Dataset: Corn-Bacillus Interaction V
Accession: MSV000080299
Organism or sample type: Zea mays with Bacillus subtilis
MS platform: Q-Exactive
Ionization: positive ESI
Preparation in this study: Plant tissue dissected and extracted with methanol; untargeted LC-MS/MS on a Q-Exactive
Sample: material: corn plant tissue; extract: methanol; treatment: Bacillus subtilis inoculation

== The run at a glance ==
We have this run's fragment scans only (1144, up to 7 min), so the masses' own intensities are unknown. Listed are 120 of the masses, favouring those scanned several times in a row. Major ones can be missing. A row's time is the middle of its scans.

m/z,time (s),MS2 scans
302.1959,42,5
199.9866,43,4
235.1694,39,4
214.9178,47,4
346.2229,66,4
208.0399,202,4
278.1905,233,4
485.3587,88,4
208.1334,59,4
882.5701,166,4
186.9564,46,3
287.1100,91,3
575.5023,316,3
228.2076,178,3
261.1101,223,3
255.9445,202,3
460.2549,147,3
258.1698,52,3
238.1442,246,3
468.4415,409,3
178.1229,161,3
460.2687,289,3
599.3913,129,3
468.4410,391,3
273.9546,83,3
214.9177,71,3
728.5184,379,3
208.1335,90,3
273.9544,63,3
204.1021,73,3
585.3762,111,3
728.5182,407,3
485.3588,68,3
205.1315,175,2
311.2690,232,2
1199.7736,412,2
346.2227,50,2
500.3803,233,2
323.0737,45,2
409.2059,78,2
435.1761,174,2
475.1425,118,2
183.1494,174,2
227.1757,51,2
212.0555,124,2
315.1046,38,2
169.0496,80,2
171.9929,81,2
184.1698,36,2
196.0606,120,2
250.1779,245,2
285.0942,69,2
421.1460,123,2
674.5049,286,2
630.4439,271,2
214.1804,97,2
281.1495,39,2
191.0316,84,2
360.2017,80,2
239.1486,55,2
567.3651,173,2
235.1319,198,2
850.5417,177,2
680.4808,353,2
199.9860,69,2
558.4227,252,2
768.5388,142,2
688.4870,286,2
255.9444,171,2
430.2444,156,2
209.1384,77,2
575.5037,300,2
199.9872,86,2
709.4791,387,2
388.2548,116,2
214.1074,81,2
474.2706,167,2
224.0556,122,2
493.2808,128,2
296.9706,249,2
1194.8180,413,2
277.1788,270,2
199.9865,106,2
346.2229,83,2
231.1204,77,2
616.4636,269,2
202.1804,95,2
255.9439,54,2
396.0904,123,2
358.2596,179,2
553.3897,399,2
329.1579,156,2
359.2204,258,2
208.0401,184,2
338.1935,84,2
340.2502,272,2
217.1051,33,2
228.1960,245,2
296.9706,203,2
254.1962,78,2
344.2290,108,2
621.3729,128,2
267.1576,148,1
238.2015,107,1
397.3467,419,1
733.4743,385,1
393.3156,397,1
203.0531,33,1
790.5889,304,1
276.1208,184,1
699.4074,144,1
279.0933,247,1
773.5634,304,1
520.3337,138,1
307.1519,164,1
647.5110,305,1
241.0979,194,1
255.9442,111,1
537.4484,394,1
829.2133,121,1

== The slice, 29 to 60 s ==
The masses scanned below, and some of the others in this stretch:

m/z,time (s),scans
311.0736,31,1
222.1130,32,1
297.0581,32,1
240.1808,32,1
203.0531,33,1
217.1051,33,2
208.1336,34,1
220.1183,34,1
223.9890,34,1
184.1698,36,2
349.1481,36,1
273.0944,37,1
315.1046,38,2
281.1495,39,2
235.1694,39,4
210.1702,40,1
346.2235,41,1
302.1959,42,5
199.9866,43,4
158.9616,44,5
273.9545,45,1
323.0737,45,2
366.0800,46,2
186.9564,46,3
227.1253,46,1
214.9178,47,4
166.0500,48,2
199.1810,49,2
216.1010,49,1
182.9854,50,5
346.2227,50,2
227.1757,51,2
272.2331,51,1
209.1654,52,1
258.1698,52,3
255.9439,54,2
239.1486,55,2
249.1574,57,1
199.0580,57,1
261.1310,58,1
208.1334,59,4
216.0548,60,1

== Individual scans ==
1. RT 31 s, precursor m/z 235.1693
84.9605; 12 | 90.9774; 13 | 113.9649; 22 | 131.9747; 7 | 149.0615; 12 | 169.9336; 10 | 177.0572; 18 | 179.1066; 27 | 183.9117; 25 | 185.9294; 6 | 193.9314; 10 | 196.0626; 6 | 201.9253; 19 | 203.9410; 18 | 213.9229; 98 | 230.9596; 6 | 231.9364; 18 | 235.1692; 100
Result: Best ion formula, uncertain: C15H23O2+. A better scan would help confirm this. Much of the strong signal is not assigned to this ion.

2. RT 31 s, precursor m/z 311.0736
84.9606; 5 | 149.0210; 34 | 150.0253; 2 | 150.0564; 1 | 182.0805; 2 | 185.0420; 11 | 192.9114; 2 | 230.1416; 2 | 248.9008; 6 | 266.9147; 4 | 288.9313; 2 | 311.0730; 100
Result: Ion C12H16NaO8+, likely [M+Na]+ of C12H16O8; structure open.
Annotated peaks:
149.0210 C6H6NaO3+
185.0420 C6H10NaO5+
311.0730 C12H16NaO8+ (precursor)

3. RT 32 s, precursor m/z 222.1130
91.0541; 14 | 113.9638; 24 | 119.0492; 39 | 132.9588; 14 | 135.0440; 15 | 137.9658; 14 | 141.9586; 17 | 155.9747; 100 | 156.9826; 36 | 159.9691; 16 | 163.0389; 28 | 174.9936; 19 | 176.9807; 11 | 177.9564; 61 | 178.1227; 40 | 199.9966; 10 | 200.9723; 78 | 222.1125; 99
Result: Ion formula C12H16NO3+; adduct and structure open. Much of the strong signal is not assigned to this ion.

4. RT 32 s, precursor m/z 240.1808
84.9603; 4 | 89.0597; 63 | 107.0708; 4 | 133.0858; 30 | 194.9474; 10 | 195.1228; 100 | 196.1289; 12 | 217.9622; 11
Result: [M+NH4]+ of C10H22O5, probably 3,6,9,12-Tetraoxatetradecan-1-ol, CCOCCOCCOCCOCCO. Likely class: Organooxygen compounds.
Candidates for C10H22O5 [M+NH4]+, with the chance of each:
71% 3,6,9,12-Tetraoxatetradecan-1-ol, CCOCCOCCOCCOCCO
29% not listed
Annotated peaks:
89.0597 C4H9O2+
107.0708 C4H11O3+
195.1228 C8H19O5+

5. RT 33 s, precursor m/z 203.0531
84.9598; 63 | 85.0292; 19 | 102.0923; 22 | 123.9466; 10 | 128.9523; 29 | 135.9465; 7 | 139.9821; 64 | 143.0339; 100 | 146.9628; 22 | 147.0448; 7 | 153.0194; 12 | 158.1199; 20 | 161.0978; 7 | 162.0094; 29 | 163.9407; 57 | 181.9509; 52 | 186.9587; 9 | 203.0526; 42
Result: Best ion formula, uncertain: C6H12NaO6+. A better scan would help confirm this. Much of the strong signal is not assigned to this ion.

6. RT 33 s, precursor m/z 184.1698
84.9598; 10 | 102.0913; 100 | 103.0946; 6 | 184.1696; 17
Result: Ion C11H22NO+, likely [M+H]+ of C11H21NO; structure open. A better scan would help confirm this.
Annotated peaks:
102.0913 C5H12NO+
184.1696 C11H22NO+ (precursor)

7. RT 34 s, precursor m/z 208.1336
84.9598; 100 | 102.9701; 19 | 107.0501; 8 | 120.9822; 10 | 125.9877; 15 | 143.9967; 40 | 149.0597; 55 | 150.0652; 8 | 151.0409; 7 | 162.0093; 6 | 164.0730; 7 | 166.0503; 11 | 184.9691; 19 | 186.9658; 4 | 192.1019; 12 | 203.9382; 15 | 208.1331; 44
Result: Best ion formula, uncertain: C12H18NO2+. Much of the strong signal is not assigned to this ion.

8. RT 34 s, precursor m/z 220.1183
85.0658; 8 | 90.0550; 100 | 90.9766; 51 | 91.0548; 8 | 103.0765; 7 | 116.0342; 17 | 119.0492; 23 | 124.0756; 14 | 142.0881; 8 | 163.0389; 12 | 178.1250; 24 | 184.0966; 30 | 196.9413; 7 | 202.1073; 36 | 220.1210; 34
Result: [M+H]+ of C9H17NO5, probably pantothenic acid, CC(C)(CO)C(O)C(=O)NCCC(=O)O.
Candidates for C9H17NO5 [M+H]+, with the chance of each:
83% pantothenic acid, CC(C)(CO)C(O)C(=O)NCCC(=O)O
17% not listed
Annotated peaks:
90.0550 C3H8NO2+
91.0548 C7H7+
116.0342 C4H6NO3+
119.0492 C8H7O+
124.0756 C7H10NO+
184.0966 C9H14NO3+
202.1073 C9H16NO4+

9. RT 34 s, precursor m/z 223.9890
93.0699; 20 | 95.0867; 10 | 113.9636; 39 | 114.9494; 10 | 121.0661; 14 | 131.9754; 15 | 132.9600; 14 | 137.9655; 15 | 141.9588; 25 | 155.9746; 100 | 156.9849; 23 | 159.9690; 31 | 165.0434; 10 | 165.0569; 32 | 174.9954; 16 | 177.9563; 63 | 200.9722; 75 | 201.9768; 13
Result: Likely inorganic or metal-containing ion.

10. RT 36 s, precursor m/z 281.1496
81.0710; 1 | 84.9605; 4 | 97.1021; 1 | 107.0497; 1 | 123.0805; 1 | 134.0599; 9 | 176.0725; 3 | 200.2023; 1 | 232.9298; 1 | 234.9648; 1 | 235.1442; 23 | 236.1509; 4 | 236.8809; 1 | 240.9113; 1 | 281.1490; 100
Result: Best ion formula, uncertain: C14H21N2O4+. Likely class: Carboxylic acids and derivatives.
Candidates for C14H20N2O4 [M+H]+, with the chance of each:
17% CCC(C)C(N=Cc1c(CO)cnc(C)c1O)C(=O)O
3% Val-Tyr, CC(C)C(N)C(=O)NC(Cc1ccc(O)cc1)C(=O)O
80% not listed
Annotated peaks:
97.1021 C7H13+
107.0497 C7H7O+
123.0805 C8H11O+
134.0599 C8H8NO+
235.1442 C13H19N2O2+
236.1509 C13H20N2O2+•
281.1490 C14H21N2O4+ (precursor)

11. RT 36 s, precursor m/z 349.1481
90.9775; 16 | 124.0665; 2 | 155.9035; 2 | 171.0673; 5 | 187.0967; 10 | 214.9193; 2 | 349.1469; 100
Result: Best ion formula, uncertain: C13H26NaO9+. A better scan would help confirm this.

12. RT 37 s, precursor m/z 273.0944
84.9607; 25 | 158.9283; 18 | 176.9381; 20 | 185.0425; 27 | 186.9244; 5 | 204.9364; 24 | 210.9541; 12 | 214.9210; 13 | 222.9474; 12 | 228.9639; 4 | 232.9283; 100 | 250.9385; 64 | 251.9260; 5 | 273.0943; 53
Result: Likely inorganic or metal-containing ion.

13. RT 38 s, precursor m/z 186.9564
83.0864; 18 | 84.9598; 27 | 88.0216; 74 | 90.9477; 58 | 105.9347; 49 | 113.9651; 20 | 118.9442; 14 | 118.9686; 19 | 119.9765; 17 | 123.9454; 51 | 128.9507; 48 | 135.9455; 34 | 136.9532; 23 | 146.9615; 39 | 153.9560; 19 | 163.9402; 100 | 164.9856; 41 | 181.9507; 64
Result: Likely inorganic or metal-containing ion.

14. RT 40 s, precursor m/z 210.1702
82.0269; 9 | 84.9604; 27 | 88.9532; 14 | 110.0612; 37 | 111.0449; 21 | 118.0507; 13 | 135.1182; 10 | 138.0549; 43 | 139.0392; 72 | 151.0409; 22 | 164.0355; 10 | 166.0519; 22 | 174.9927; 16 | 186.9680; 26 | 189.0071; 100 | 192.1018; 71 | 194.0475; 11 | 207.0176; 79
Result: Unassigned.

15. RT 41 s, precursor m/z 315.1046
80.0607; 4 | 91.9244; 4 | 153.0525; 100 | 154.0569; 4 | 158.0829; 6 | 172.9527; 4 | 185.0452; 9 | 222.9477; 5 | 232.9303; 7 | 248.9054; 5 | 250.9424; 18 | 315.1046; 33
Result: Best ion formula, uncertain: C12H20NaO8+. A better scan would help confirm this.
Annotated peaks:
153.0525 C6H10NaO3+
185.0452 C8H9O5+
315.1046 C12H20NaO8+ (precursor)

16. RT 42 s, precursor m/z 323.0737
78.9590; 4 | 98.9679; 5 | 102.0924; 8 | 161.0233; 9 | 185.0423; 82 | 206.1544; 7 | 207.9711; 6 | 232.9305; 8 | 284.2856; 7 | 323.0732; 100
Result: Ion C13H16NaO8+, likely [M+Na]+ of C13H16O8; structure open. A better scan would help confirm this.
Annotated peaks:
161.0233 C9H5O3+
185.0423 C6H10NaO5+
323.0732 C13H16NaO8+ (precursor)

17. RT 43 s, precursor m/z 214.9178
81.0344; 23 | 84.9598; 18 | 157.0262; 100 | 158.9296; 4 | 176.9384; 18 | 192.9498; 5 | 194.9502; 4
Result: Likely inorganic or metal-containing ion.

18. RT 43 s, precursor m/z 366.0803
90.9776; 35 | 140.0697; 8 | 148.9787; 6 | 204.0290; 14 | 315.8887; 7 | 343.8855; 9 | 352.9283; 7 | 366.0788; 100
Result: Likely inorganic or metal-containing ion.

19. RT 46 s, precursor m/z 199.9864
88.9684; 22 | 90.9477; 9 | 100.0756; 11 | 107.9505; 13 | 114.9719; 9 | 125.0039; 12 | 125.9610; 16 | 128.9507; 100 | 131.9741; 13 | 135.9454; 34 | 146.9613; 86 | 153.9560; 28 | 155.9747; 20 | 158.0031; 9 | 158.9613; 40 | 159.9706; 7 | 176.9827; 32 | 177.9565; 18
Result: Likely inorganic or metal-containing ion.

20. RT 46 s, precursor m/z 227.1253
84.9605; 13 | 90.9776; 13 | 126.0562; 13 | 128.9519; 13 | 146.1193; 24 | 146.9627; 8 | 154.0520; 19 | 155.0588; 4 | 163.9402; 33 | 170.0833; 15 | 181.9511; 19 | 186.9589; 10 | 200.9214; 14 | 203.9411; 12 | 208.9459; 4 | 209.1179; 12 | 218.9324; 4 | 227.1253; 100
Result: Best ion formula, uncertain: C10H20NaO4+. A better scan would help confirm this. Much of the strong signal is not assigned to this ion.

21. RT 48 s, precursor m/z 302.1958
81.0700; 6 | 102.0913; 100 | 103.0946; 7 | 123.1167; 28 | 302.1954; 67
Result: Tentatively CC1(C)CC(OC(=O)CCC(=O)O)CC(C)(C)N1CCO (C15H27NO5, [M+H]+).
Candidates for C15H27NO5 [M+H]+, with the chance of each:
66% CC1(C)CC(OC(=O)CCC(=O)O)CC(C)(C)N1CCO
5% CC1(C)CC(O)CC(C)(C)N1CCOC(=O)CCC(=O)O
4% CCON1C(C)(C)CC(OC(=O)CCC(=O)O)CC1(C)C
3% CC(O)N1C(C)(C)CC(OC(=O)CCC(=O)O)CC1(C)C
22% not listed
Annotated peaks:
81.0700 C6H9+
102.0913 C5H12NO+
123.1167 C9H15+
302.1954 C15H28NO5+ (precursor)

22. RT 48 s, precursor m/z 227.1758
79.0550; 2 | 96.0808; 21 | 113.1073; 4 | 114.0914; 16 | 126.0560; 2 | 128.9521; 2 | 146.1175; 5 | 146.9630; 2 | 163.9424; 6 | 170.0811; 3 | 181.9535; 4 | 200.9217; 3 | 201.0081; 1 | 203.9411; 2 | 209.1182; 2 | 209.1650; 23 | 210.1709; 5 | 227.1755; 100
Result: Best ion formula, uncertain: C12H23N2O2+.
Annotated peaks:
79.0550 C6H7+
96.0808 C6H10N+
113.1073 C6H13N2+
114.0914 C6H12NO+
146.1175 C7H16NO2+
209.1650 C12H21N2O+
227.1755 C12H23N2O2+ (precursor)

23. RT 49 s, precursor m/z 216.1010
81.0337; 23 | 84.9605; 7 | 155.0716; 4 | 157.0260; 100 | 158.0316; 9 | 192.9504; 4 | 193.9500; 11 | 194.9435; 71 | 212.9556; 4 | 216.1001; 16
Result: Best ion formula, uncertain: C11H15NNaO2+. Another ion of the same compound would help confirm this.
Annotated peaks:
81.0337 C5H5O+
157.0260 C8H6NaO2+
216.1001 C11H15NNaO2+ (precursor)

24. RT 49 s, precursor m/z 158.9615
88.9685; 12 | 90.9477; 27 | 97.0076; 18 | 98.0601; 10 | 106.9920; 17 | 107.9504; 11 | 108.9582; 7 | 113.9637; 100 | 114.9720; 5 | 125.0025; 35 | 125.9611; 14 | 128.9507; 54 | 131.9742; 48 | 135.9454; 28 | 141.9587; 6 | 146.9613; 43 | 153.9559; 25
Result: Likely salt cluster ion.

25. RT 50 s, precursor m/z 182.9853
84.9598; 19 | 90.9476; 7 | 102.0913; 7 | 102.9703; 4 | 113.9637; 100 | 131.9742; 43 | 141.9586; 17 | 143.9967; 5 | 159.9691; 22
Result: Likely inorganic or metal-containing ion.

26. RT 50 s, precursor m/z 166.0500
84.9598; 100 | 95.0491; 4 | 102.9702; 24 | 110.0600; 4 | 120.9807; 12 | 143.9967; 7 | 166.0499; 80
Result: Probably not a sample metabolite as such: calcium adduct ion, CaC2H12N3O3+.

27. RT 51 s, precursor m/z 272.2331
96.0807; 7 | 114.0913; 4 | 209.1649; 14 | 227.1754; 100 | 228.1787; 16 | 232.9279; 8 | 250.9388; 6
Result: Candidate ion formulas, none certain: C14H30N3O2+ 0.18. Neutral losses: C2H7N to 227.1754. Low-mass fragments fit 96.0807 C6H10N+.

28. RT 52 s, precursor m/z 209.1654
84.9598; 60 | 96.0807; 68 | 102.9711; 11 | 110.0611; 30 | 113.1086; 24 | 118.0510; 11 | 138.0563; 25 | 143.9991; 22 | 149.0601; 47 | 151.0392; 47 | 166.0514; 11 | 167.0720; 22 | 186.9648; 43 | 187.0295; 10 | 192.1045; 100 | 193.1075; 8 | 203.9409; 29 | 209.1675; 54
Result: Low-mass fragments fit 96.0807 C6H10N+.

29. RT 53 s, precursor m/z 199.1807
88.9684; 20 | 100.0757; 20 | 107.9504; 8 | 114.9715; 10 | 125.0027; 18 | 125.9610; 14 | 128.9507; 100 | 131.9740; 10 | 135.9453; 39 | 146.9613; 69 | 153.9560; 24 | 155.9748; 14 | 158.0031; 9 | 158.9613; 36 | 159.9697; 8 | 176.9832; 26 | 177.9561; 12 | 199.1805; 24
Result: Best ion formula, uncertain: C11H23N2O+. The call may need more than this one scan. Much of the strong signal is not assigned to this ion.

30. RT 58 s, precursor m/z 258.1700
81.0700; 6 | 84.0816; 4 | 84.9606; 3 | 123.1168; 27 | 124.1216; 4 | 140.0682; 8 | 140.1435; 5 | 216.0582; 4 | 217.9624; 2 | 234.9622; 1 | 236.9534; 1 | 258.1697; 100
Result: Ion C13H24NO4+, likely [M+NH4]+ of C13H20O4; structure open. A better scan would help confirm this.
Annotated peaks:
81.0700 C6H9+
123.1168 C9H15+
258.1697 C13H24NO4+ (precursor)

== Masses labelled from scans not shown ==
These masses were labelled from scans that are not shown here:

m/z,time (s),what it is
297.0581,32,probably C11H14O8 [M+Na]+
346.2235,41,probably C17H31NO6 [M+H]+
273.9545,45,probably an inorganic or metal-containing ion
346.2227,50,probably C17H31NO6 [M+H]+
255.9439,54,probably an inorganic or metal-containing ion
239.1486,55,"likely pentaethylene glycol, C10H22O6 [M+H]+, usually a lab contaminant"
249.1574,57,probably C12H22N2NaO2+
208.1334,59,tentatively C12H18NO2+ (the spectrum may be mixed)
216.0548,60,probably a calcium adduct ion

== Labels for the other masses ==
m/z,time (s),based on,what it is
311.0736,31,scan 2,probably C12H16O8 [M+Na]+
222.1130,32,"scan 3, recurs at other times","probably C12H16NO3+ (the spectrum may be mixed) (perhaps background, or a peak's tail)"
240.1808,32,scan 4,"likely 3,6,9,12-Tetraoxatetradecan-1-ol, C10H22O5 [M+NH4]+, usually a lab contaminant"
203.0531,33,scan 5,tentatively C6H12NaO6+ (the spectrum may be mixed)
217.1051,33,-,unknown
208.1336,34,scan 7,tentatively C12H18NO2+ (the spectrum may be mixed)
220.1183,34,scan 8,"likely pantothenic acid, C9H17NO5 [M+H]+"
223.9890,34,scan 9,probably an inorganic or metal-containing ion
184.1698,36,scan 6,probably C11H21NO [M+H]+
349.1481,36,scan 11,tentatively C13H26NaO9+
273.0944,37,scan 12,probably an inorganic or metal-containing ion
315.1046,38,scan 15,tentatively C12H20NaO8+
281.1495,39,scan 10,tentatively C14H21N2O4+
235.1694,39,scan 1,tentatively C15H23O2+ (the spectrum may be mixed)
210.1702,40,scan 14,unknown
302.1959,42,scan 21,"tentatively CC1(C)CC(OC(=O)CCC(=O)O)CC(C)(C)N1CCO, C15H27NO5 [M+H]+, usually a lab contaminant"
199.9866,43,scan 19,probably an inorganic or metal-containing ion
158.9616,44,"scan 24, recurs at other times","probably a salt cluster ion (perhaps background, or a peak's tail)"
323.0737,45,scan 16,probably C13H16O8 [M+Na]+
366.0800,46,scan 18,probably an inorganic or metal-containing ion
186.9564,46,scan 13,probably an inorganic or metal-containing ion
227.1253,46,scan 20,tentatively C10H20NaO4+ (the spectrum may be mixed)
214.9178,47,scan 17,probably an inorganic or metal-containing ion
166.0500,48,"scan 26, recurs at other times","probably a calcium adduct ion (perhaps background, or a peak's tail)"
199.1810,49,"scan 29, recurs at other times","tentatively C11H23N2O+ (the spectrum may be mixed) (perhaps background, or a peak's tail)"
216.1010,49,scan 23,tentatively C11H15NNaO2+
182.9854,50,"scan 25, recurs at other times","probably an inorganic or metal-containing ion (perhaps background, or a peak's tail)"
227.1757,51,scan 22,tentatively C12H23N2O2+
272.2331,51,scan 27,unknown
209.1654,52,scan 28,unknown
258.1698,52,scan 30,probably C13H20O4 [M+NH4]+
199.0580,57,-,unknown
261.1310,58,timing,"probably [M+Na]+ of the molecule that gives 239.1486 (likely pentaethylene glycol), usually a lab contaminant"

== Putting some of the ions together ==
- At 55 s, 2 masses probably come from one molecule, likely pentaethylene glycol (C10H22O6), usually a lab contaminant: 239.1486 [M+H]+ and 261.1310 [M+Na]+.